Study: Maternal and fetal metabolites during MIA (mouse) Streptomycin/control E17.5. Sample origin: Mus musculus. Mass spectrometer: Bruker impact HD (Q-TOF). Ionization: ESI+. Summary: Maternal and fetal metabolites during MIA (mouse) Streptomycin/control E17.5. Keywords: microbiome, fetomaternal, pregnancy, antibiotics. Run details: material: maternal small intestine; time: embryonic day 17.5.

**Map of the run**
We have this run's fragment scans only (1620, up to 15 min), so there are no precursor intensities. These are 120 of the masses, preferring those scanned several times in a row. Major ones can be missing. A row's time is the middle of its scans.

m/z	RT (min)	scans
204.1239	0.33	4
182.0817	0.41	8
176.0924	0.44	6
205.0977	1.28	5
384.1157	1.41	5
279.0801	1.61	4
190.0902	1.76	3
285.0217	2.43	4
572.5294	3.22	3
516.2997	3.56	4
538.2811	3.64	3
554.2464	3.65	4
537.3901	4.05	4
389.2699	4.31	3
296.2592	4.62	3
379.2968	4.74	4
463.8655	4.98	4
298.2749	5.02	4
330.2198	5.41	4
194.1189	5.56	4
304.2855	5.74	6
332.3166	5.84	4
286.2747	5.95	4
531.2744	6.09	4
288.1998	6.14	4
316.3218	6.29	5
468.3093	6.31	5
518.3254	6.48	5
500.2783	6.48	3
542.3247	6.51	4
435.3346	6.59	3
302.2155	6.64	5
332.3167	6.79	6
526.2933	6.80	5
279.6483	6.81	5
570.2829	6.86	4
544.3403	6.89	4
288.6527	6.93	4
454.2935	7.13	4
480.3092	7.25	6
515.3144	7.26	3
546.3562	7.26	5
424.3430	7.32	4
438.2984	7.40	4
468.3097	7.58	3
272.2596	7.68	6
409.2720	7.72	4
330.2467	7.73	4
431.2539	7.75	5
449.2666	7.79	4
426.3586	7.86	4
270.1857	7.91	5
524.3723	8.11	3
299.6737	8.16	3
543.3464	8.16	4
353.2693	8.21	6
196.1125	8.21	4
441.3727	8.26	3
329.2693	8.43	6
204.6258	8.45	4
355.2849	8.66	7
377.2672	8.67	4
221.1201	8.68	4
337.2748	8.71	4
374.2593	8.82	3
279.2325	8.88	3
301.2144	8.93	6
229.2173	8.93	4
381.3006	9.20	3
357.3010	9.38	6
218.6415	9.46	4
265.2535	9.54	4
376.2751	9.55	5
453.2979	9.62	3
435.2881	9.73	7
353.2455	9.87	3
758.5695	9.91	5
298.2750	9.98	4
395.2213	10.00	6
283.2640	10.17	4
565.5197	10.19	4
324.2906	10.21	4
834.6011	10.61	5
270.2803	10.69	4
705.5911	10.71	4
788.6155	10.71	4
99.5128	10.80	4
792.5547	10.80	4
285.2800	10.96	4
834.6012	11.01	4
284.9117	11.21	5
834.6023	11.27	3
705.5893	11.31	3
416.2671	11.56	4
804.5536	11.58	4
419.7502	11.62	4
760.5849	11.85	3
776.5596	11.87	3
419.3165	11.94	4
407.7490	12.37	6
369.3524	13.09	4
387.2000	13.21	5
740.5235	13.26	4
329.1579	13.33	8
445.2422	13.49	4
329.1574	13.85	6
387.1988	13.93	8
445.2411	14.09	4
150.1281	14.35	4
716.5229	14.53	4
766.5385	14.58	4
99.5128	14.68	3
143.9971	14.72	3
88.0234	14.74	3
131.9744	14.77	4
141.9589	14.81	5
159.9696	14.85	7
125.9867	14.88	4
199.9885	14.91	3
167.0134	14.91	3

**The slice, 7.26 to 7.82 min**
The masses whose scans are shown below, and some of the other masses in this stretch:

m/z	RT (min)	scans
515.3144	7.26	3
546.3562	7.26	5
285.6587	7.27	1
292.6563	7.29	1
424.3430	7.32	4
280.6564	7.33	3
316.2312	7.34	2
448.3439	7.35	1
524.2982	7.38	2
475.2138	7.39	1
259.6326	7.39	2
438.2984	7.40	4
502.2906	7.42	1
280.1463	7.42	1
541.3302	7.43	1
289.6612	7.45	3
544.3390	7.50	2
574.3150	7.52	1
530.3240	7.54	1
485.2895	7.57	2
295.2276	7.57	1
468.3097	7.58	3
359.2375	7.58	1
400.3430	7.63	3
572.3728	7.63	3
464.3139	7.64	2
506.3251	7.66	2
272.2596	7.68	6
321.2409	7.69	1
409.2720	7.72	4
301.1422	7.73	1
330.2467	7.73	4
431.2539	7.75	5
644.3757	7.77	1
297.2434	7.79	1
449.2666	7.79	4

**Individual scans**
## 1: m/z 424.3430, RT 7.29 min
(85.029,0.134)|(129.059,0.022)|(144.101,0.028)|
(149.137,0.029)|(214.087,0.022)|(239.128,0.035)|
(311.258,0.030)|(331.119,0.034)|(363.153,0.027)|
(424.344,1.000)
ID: Best ion formula, uncertain: C25H46NO4+.

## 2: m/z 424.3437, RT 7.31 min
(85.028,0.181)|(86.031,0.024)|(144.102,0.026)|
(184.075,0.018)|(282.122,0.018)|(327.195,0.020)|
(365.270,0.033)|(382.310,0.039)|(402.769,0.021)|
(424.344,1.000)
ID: CAR 18:2, C25H45NO4, [M+H]+; acylcarnitine by its class-specific fragments.
Assigned peaks: 85.028: C4H5O2+; 144.102: C7H14NO2+; 365.270: C22H37O4+; 424.344: C25H46NO4+ precursor

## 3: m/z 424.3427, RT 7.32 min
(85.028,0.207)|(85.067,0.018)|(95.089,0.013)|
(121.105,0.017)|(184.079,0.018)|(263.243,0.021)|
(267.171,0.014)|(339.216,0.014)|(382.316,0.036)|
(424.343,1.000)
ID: Composition C25H46NO4+; not identified further. Class: Fatty Acyls.
Assigned peaks: 85.028: C4H5O2+; 424.343: C25H46NO4+ precursor

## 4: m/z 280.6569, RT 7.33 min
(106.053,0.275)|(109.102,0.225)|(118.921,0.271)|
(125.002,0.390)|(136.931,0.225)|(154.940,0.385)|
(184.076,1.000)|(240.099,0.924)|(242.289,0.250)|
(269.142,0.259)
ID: Formula: undetermined. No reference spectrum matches.

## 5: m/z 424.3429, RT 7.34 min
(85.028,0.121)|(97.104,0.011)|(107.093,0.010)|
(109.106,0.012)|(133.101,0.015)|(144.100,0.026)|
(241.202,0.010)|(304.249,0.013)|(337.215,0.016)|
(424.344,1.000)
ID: Composition C25H46NO4+; not identified further. Class: Fatty Acyls.
Assigned peaks: 85.028: C4H5O2+; 133.101: C10H13+; 304.249: C16H34NO4+; 424.344: C25H46NO4+ precursor

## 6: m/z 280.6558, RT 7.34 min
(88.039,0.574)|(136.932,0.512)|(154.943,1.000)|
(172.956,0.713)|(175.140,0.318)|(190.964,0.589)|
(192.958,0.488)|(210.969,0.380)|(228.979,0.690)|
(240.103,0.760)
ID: Formula: undetermined. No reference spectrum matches.

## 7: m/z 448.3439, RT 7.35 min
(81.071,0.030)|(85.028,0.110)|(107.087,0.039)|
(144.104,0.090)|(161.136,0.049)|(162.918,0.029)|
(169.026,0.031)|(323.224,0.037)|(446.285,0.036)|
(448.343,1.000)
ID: Best ion formula, uncertain: C27H46NO4+.

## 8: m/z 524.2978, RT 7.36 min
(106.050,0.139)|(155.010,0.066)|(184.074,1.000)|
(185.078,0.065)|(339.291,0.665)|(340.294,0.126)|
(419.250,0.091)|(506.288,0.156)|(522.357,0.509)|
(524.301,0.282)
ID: C24H47NO9P+; most likely C24H46NO9P as [M+H]+. No structure assigned. Class: Glycerophospholipids.
Assigned peaks: 106.050: C3H8NO3+; 155.010: C3H8O5P+; 184.074: C5H15NO4P+; 339.291: C21H39O3+; 506.288: C24H45NO8P+; 524.301: C24H47NO9P+ precursor

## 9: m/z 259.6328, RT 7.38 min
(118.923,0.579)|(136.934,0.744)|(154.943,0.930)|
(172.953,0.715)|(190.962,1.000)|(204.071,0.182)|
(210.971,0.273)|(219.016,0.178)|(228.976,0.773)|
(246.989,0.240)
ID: Reads as inorganic or metal-containing ion.

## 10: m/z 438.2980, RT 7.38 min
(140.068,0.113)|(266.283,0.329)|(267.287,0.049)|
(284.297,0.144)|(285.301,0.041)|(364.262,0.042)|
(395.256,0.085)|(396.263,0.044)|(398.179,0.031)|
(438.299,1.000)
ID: Composition C21H45NO6P+; not identified further.

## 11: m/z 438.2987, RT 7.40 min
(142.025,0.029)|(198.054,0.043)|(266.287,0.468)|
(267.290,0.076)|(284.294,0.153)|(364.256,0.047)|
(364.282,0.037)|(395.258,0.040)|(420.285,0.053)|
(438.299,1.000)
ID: Composition C21H45NO6P+; not identified further. This scan alone may not settle the call.

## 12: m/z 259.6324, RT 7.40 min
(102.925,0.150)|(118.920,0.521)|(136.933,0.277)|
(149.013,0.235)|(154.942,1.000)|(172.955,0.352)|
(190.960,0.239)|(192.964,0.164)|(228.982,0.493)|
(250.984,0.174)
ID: Reads as inorganic or metal-containing ion.

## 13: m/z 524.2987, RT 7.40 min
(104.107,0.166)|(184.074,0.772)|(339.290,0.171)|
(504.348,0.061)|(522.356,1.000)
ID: Composition C24H47NO9P+; not identified further. Class: Glycerophospholipids.
Assigned peaks: 104.107: C5H14NO+; 184.074: C5H15NO4P+; 339.290: C21H39O3+

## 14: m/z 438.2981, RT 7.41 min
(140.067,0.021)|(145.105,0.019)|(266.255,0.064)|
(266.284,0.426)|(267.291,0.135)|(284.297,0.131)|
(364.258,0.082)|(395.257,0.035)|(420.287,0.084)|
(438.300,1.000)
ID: C21H45NO6P+; most likely C21H44NO6P as [M+H]+. No structure assigned. Class: Glycerophospholipids.
Assigned peaks: 266.284: C18H36N+; 284.297: C18H38NO+; 395.257: C19H40O6P+; 420.287: C21H43NO5P+; 438.300: C21H45NO6P+ precursor

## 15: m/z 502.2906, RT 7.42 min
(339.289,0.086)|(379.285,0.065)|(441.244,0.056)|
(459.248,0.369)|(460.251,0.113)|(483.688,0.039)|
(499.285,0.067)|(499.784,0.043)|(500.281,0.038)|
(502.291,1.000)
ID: Probably LPE 18:1, C23H46NO7P, as [M+Na]+.
Assigned peaks: 459.248: C21H41NaO7P+; 502.291: C23H46NNaO7P+ precursor

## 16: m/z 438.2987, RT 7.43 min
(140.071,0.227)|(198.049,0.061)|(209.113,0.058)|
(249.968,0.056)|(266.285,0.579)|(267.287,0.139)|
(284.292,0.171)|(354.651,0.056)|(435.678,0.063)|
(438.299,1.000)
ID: Composition C21H45NO6P+; not identified further.
Assigned peaks: 140.071: C7H10NO2+; 266.285: C18H36N+; 438.299: C21H45NO6P+ precursor

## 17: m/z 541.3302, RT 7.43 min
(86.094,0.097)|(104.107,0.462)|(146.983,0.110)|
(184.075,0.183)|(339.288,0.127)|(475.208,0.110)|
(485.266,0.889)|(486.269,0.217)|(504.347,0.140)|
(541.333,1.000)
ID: Mass differences fit C4H8 to 485.266. Low-mass fragments fit 104.107 C5H14NO+. Formula: undetermined. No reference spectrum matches.

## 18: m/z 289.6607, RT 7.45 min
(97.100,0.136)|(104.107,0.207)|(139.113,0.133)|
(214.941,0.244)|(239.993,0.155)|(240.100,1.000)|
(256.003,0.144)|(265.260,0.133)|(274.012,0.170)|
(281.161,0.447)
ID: Formula: undetermined. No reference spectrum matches.

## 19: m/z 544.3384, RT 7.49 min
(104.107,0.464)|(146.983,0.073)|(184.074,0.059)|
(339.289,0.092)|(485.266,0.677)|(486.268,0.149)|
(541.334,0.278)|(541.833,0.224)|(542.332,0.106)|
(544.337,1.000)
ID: C26H52NNaO7P+; most likely C26H52NO7P as [M+Na]+. No structure assigned. Class: Glycerophospholipids.
Assigned peaks: 104.107: C5H14NO+; 485.266: C23H43NaO7P+

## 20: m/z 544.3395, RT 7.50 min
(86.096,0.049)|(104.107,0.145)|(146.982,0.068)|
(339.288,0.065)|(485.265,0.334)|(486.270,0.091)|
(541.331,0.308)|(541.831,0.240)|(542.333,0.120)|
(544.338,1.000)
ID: C26H52NNaO7P+; most likely C26H52NO7P as [M+Na]+. No structure assigned.

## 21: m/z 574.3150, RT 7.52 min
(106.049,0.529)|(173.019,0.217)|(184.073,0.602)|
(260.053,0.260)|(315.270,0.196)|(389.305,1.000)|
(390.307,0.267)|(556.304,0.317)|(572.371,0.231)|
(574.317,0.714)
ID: Probably LPS 22:4, C28H48NO9P, as [M+H]+.
Assigned peaks: 106.049: C3H8NO3+; 184.073: C5H15NO4P+; 260.053: C6H15NO8P+; 315.270: C22H35O+; 389.305: C25H41O3+; 556.304: C28H47NO8P+; 574.317: C28H49NO9P+ precursor

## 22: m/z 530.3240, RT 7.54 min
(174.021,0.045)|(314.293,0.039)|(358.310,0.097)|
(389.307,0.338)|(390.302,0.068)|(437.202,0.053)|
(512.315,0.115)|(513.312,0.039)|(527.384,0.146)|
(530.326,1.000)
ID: Lipid: LPE 22:4 (C27H48NO7P, [M+H]+). The chain is known only by its carbons and double bonds.
Assigned peaks: 358.310: C24H40NO+; 389.307: C25H41O3+; 390.302: C24H40NO3+; 512.315: C27H47NO6P+; 530.326: C27H49NO7P+ precursor

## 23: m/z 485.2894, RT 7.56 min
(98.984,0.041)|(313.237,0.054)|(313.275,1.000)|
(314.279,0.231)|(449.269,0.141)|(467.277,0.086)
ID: A weak lead: LPG 16:0, C22H45O9P, [M+H]+. This scan alone may not settle the call.
Assigned peaks: 98.984: H4O4P+; 313.237: C18H33O4+; 313.275: C19H37O3+; 467.277: C22H44O8P+

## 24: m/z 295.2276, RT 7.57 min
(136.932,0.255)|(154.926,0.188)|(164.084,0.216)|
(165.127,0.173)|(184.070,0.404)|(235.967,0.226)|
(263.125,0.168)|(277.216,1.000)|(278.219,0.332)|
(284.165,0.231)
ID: Formula: undetermined. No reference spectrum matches.

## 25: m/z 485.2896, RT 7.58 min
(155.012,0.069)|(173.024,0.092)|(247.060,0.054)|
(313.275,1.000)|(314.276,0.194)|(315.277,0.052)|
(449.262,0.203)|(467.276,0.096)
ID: A weak lead: LPG 16:0, C22H45O9P, [M+H]+. This scan alone may not settle the call.
Assigned peaks: 313.275: C19H37O3+; 467.276: C22H44O8P+

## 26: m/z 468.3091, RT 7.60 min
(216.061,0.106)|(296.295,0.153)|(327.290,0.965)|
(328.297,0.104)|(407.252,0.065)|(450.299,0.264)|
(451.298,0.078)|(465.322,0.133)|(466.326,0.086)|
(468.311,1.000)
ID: [M+H]+ of LPE 17:0, C22H46NO7P (rule-based lipid annotation). The spectrum gives chain length, not branching or attachment site.
Assigned peaks: 296.295: C19H38NO+; 327.290: C20H39O3+; 450.299: C22H45NO6P+; 468.311: C22H47NO7P+ precursor

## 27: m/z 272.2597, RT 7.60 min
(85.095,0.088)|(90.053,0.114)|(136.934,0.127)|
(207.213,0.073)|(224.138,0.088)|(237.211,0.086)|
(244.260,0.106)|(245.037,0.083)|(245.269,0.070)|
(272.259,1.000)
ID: Best ion formula, uncertain: C16H34NO2+.

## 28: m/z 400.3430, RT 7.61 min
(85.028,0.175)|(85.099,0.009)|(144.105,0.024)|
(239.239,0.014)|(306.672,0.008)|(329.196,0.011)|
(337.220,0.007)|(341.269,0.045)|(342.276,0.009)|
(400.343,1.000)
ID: Composition C23H46NO4+; not identified further. Class: Fatty Acyls. This scan alone may not settle the call.
Assigned peaks: 85.028: C4H5O2+; 341.269: C20H37O4+; 400.343: C23H46NO4+ precursor

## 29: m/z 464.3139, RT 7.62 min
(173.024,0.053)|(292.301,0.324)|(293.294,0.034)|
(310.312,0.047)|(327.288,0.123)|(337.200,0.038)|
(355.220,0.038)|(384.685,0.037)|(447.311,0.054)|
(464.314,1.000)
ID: A weak lead: LPE O-18:2, C23H46NO6P, [M+H]+. This scan alone may not settle the call.
Assigned peaks: 292.301: C20H38N+; 310.312: C20H40NO+; 464.314: C23H47NO6P+ precursor

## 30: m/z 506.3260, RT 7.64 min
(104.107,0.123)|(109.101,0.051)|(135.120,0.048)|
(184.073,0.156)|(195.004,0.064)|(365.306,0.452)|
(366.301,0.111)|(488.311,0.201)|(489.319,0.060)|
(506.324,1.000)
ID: Best ion formula, uncertain: C25H49NO7P+. Class: Glycerophospholipids.
Assigned peaks: 104.107: C5H14NO+; 109.101: C8H13+; 184.073: C5H15NO4P+; 365.306: C23H41O3+; 366.301: C22H40NO3+; 506.324: C25H49NO7P+ precursor

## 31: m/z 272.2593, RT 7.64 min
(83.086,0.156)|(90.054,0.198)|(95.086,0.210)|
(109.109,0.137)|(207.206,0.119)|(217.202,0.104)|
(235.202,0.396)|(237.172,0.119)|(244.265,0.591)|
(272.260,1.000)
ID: Composition C16H34NO2+; not identified further.

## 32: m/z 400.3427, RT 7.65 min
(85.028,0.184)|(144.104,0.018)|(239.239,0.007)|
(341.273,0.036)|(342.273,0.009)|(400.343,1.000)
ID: Composition C23H46NO4+; not identified further. Class: Fatty Acyls. This scan alone may not settle the call.
Assigned peaks: 85.028: C4H5O2+; 400.343: C23H46NO4+ precursor

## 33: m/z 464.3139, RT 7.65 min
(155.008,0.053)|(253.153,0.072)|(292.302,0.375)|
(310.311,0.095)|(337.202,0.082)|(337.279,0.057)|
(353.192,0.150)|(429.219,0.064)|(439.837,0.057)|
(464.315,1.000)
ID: Best ion formula, uncertain: C23H47NO6P+.

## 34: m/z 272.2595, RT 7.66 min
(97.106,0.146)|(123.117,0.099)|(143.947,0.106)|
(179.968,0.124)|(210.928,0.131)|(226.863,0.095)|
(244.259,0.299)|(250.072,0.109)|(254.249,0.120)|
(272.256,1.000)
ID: Mass differences fit H2O to 254.249. Formula: undetermined. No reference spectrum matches.

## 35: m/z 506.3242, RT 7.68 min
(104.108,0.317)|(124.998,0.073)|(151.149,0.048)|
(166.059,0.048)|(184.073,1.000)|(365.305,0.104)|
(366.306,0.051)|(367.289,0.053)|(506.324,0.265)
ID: Composition C25H49NO7P+; not identified further. Class: Glycerophospholipids. This scan alone may not settle the call.
Assigned peaks: 104.108: C5H14NO+; 184.073: C5H15NO4P+; 365.305: C23H41O3+; 506.324: C25H49NO7P+ precursor

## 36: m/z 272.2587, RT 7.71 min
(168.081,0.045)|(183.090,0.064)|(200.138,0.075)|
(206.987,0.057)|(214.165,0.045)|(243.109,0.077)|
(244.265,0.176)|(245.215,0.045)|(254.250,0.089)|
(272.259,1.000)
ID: Composition C16H34NO2+; not identified further.

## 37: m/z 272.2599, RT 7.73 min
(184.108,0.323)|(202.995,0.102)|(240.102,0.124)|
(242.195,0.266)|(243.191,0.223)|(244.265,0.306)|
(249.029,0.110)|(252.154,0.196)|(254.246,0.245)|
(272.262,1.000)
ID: Mass differences fit CO to 244.265. Formula: undetermined. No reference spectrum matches.

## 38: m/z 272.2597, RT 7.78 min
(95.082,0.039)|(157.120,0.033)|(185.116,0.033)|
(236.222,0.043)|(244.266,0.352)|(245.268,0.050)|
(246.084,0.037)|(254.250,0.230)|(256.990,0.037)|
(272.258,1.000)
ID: Composition C16H34NO2+; not identified further. This scan alone may not settle the call.

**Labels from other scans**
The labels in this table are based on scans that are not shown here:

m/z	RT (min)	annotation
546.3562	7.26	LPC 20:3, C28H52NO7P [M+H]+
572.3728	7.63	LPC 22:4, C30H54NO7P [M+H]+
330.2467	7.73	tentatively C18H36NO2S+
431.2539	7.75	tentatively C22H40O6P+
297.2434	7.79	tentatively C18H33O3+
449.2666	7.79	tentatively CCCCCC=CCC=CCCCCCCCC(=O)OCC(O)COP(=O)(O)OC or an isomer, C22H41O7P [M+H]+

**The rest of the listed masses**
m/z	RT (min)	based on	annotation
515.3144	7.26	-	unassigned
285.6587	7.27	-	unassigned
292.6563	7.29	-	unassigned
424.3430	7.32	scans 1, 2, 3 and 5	CAR 18:2, C25H45NO4 [M+H]+
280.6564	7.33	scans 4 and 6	unassigned
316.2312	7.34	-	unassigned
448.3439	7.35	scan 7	tentatively C27H46NO4+
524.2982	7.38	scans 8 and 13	probably C24H46NO9P [M+H]+
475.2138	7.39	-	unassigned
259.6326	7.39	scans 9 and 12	probably an inorganic or metal-containing ion
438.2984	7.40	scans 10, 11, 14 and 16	probably C21H44NO6P [M+H]+
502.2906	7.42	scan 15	likely LPE 18:1, C23H46NO7P [M+Na]+
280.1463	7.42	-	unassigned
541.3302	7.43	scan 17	unassigned
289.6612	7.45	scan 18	unassigned
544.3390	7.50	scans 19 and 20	probably C26H52NO7P [M+Na]+
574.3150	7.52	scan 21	likely LPS 22:4, C28H48NO9P [M+H]+
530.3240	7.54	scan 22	LPE 22:4, C27H48NO7P [M+H]+
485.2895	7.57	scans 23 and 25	tentatively LPG 16:0, C22H45O9P [M+H]+
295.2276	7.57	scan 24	unassigned
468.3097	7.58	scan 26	LPE 17:0, C22H46NO7P [M+H]+
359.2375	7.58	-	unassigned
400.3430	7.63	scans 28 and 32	probably C23H46NO4+
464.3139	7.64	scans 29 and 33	tentatively LPE O-18:2, C23H46NO6P [M+H]+
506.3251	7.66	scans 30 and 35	tentatively C25H49NO7P+
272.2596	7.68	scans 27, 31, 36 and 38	tentatively C16H34NO2+
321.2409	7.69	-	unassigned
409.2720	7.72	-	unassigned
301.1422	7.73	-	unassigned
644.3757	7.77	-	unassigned